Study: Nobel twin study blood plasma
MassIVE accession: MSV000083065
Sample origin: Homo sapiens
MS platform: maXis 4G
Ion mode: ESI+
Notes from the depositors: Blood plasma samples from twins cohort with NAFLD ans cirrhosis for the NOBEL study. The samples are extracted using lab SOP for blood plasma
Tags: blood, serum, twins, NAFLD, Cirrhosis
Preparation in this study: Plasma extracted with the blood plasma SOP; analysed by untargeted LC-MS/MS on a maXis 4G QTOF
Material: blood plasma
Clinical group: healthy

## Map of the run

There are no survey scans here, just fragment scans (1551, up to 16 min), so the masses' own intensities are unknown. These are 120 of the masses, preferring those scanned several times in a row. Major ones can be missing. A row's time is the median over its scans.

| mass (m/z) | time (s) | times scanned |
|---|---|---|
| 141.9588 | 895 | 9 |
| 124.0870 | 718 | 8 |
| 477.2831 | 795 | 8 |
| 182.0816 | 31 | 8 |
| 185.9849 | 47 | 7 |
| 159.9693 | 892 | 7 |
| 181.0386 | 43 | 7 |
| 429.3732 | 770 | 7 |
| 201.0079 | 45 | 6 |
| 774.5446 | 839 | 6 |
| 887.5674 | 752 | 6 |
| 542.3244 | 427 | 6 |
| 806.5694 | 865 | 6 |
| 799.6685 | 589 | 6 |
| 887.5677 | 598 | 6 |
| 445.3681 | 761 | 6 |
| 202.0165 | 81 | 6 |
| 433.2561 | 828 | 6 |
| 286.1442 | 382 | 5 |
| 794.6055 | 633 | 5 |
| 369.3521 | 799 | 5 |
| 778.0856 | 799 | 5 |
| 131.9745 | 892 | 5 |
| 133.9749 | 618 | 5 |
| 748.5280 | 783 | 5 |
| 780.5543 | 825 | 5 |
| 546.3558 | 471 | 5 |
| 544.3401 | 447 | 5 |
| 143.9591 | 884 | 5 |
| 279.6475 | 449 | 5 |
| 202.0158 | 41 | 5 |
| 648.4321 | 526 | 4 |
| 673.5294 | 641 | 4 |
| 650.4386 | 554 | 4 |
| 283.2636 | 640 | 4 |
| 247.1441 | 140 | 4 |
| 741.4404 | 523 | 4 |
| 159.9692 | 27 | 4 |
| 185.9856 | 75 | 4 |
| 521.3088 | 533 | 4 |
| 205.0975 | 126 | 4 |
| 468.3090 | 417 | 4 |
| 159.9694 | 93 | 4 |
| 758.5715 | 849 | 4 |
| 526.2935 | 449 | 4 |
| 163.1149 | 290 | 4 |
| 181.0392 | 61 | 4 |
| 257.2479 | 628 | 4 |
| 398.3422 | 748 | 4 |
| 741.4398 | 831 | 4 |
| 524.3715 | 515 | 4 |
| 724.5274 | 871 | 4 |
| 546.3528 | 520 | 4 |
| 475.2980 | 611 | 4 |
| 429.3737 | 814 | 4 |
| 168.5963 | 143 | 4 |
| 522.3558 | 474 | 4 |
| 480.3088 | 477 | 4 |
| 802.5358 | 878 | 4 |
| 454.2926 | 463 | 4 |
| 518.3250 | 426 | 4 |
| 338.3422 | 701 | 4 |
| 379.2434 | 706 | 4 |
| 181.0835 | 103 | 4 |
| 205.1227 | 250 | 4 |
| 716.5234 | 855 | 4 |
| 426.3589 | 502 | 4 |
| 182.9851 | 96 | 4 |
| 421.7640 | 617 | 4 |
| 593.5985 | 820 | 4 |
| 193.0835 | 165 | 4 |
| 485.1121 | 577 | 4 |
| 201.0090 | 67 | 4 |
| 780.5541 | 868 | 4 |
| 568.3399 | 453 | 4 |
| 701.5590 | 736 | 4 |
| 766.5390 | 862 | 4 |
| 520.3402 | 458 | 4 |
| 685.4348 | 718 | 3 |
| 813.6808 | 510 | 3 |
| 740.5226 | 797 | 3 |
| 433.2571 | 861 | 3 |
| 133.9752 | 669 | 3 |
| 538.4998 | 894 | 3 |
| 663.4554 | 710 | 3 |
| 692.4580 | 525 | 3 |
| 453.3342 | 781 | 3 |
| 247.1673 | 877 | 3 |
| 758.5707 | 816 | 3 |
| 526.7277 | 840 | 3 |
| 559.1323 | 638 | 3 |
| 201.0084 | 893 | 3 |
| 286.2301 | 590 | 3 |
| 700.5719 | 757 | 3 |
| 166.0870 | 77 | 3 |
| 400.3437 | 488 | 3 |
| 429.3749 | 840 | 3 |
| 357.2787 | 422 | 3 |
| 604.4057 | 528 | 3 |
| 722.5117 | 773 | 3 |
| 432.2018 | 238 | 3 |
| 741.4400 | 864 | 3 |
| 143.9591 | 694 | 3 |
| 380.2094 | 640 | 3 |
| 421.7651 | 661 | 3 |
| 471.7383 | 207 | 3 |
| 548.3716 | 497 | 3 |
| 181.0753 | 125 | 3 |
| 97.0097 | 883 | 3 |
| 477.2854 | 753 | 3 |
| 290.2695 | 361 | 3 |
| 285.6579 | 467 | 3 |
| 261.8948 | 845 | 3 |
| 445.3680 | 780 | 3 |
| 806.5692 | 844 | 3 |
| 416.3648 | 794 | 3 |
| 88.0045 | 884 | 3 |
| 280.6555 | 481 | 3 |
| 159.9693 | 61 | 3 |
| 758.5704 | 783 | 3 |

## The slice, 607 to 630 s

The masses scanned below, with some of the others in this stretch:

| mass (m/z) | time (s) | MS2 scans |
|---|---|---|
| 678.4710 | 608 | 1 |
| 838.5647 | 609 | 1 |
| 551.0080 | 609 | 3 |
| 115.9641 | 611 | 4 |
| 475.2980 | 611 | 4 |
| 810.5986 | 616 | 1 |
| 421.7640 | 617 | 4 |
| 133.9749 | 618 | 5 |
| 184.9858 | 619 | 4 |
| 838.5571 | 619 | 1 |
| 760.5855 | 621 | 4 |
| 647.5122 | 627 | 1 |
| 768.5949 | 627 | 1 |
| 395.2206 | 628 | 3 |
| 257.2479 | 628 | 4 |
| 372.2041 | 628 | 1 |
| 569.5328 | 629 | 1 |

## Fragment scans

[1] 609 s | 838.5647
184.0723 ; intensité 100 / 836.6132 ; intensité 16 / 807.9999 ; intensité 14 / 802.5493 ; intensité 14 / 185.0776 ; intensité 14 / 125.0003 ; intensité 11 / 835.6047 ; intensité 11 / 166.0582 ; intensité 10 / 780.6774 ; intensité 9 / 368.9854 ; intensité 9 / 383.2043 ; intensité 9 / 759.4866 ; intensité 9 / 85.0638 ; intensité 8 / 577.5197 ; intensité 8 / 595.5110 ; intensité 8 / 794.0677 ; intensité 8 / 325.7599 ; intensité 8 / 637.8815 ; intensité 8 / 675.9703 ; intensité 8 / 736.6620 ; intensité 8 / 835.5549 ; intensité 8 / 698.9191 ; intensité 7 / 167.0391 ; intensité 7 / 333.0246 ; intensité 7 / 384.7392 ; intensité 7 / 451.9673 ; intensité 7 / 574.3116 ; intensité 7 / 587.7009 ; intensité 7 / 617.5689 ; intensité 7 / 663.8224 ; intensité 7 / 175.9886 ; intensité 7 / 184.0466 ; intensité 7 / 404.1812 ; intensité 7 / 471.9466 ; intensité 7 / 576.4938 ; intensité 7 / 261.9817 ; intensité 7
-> Likely formula C46H80NO10P ([M+H]+, ion C46H81NO10P+). This scan alone may not settle the call.
Peaks: 85.0638: C5H9O+; 125.0003: C2H6O4P+; 184.0723: C5H15NO4P+; 383.2043: C20H31O7+; 574.3116: C28H49NO9P+; 577.5197: C37H69O4+

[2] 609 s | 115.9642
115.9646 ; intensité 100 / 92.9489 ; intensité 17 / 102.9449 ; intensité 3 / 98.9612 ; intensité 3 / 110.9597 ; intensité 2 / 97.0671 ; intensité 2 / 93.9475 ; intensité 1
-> Reads as inorganic or metal-containing ion.

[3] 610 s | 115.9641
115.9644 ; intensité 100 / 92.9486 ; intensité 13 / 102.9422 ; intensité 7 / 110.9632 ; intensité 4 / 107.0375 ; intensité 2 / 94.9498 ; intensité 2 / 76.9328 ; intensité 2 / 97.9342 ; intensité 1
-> Reads as inorganic or metal-containing ion.

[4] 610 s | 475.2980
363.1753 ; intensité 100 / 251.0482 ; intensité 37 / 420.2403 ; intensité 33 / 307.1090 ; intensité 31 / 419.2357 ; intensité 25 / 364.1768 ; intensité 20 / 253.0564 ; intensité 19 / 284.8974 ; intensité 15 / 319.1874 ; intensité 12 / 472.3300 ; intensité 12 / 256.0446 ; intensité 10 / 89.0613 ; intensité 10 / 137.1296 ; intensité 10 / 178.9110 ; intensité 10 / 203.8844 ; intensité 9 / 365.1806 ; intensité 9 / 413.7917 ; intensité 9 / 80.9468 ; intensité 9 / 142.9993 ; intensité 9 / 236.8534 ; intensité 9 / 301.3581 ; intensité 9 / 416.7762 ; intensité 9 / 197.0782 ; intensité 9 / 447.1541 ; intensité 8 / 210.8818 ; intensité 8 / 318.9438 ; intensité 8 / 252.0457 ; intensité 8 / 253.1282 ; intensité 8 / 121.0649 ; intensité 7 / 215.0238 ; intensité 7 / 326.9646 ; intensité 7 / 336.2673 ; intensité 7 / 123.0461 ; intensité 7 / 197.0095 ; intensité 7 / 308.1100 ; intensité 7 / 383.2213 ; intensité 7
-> Best ion formula, uncertain: C28H44O4P+.

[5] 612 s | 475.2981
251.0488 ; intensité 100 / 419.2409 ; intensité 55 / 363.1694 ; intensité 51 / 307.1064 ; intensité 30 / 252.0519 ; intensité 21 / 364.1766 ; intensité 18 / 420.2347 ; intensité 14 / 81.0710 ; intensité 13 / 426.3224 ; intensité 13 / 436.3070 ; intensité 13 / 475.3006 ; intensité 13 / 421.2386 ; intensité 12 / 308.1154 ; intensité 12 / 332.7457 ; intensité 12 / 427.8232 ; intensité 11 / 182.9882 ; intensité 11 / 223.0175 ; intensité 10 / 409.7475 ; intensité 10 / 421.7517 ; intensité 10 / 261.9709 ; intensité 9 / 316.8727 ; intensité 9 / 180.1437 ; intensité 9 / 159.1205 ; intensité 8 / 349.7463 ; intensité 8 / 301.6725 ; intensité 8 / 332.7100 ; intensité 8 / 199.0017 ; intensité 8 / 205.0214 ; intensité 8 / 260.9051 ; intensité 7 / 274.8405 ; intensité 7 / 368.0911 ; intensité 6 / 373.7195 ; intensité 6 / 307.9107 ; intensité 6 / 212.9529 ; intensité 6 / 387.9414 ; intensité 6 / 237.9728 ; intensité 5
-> Best ion formula, uncertain: C28H44O4P+.

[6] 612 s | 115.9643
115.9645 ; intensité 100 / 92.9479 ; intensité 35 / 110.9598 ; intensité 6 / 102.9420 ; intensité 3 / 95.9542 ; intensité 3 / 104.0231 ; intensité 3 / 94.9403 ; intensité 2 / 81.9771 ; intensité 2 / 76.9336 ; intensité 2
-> Reads as inorganic or metal-containing ion.

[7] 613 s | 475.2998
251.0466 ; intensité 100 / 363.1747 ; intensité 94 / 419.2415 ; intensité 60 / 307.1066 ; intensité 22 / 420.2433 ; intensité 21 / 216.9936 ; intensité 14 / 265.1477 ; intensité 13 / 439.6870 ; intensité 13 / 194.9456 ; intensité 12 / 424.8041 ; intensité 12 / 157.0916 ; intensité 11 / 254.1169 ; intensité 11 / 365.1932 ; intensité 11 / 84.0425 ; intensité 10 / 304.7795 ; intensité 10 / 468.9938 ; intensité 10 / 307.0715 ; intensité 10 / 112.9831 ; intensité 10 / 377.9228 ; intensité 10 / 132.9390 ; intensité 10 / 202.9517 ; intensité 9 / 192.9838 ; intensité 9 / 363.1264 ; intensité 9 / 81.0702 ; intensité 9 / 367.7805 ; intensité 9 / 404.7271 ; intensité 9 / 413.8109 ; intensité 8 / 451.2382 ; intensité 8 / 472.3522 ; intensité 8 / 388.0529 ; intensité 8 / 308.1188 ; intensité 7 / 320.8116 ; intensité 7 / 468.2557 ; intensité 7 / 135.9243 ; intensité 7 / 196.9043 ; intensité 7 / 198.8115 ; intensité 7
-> Best ion formula, uncertain: C28H44O4P+. This scan alone may not settle the call.

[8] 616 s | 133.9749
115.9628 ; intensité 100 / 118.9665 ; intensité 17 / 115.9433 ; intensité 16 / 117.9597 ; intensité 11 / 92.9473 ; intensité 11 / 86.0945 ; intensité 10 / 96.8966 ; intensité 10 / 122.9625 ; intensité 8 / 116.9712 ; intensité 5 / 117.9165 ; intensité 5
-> Reads as inorganic or metal-containing ion.

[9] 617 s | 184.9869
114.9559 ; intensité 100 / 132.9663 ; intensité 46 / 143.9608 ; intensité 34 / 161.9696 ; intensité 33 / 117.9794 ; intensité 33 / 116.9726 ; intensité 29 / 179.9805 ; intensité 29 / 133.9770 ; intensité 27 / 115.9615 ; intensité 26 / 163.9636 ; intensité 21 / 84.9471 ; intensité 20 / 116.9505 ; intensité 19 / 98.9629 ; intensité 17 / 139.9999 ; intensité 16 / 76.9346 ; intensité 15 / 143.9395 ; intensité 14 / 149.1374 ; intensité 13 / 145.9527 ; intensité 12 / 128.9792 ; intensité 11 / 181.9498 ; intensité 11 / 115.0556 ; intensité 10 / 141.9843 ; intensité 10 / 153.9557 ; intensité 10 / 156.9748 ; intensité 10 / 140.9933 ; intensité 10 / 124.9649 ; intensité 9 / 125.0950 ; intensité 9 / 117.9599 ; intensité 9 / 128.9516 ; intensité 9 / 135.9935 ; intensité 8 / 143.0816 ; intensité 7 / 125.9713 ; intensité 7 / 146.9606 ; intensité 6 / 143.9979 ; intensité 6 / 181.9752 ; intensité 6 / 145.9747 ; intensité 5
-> Reads as inorganic or metal-containing ion.

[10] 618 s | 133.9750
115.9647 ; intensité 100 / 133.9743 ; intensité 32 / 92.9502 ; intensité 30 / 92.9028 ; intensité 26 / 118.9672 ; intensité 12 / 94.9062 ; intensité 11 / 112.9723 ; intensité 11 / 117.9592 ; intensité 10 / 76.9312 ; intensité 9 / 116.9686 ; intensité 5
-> Reads as inorganic or metal-containing ion.

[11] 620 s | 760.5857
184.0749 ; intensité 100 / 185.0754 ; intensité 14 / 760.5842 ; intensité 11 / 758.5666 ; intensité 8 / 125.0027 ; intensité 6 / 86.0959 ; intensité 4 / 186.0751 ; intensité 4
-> Likely formula C42H82NO8P ([M+H]+, ion C42H83NO8P+). Class: Glycerophospholipids.
Peaks: 184.0749: C12H10NO+; 760.5842: C42H83NO8P+ (precursor)

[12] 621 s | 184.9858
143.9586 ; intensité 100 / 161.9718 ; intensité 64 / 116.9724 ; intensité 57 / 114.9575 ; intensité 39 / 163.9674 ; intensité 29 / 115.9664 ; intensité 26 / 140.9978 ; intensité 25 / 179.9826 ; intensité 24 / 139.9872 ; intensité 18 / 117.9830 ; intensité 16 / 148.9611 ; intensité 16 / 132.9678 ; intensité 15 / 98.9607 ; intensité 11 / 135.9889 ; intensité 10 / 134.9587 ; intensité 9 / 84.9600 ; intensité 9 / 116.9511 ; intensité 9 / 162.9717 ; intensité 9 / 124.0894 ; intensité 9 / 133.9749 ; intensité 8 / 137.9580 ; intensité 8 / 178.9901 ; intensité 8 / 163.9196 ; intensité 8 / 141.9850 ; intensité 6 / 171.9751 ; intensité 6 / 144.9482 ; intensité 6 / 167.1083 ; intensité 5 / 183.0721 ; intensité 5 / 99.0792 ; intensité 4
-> Reads as inorganic or metal-containing ion.

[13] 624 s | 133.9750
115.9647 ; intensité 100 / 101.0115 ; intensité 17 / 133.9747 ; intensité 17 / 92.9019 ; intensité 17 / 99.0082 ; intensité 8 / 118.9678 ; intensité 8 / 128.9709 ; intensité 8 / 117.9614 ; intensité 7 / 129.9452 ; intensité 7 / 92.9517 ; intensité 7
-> Reads as inorganic or metal-containing ion.

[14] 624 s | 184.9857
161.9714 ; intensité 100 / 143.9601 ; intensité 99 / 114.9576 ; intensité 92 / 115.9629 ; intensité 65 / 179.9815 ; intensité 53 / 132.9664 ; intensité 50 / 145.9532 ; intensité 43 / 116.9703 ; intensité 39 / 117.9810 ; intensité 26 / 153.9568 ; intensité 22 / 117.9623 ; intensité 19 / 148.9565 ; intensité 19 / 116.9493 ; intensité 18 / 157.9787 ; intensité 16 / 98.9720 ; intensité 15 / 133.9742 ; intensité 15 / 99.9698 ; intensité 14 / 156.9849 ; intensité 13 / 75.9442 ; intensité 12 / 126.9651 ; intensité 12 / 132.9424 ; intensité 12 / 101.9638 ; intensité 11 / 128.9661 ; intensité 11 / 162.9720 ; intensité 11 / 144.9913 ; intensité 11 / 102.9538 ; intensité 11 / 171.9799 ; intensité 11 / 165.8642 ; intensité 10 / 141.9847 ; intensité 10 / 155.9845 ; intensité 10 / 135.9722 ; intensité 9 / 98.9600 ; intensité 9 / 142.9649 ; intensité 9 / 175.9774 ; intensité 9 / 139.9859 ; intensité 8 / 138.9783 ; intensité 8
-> Reads as inorganic or metal-containing ion.

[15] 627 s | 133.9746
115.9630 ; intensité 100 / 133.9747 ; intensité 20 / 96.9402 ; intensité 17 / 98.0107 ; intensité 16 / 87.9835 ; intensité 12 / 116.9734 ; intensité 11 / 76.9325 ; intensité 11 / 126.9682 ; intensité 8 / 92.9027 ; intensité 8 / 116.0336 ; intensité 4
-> Reads as inorganic or metal-containing ion.

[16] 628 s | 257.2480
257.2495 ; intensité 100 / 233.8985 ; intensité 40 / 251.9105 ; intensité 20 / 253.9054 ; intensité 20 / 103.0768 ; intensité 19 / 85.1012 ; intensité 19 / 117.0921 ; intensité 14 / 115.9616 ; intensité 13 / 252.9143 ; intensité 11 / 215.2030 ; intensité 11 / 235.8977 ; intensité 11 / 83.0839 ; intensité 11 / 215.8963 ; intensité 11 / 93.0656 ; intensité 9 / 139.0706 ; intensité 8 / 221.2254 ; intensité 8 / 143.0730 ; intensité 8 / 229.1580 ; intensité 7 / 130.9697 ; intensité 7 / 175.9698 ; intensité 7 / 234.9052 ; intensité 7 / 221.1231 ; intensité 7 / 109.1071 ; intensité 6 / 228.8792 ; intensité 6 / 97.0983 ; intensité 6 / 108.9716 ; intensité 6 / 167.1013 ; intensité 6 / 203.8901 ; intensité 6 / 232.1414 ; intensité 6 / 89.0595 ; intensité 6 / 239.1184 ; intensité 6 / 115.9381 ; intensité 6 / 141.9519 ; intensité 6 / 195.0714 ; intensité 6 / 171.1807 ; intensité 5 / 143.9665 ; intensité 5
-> No annotation.

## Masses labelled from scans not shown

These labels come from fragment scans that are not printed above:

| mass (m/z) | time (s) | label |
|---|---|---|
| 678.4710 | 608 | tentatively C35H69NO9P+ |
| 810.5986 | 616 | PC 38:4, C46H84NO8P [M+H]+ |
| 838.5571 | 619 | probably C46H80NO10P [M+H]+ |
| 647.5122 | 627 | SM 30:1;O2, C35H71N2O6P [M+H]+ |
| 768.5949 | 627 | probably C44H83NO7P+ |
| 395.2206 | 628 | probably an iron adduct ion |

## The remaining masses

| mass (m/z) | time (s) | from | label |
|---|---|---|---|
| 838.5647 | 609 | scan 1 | probably C46H80NO10P [M+H]+ |
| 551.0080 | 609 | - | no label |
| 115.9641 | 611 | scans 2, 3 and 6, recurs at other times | probably an inorganic or metal-containing ion (perhaps background, or a peak's tail) |
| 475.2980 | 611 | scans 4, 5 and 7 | tentatively C28H44O4P+ |
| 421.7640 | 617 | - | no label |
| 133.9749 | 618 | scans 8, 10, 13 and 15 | probably an inorganic or metal-containing ion |
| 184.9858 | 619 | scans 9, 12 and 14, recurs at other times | probably an inorganic or metal-containing ion (perhaps background, or a peak's tail) |
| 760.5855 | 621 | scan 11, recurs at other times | probably C42H82NO8P [M+H]+ (perhaps background, or a peak's tail) |
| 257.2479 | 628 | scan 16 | no label |
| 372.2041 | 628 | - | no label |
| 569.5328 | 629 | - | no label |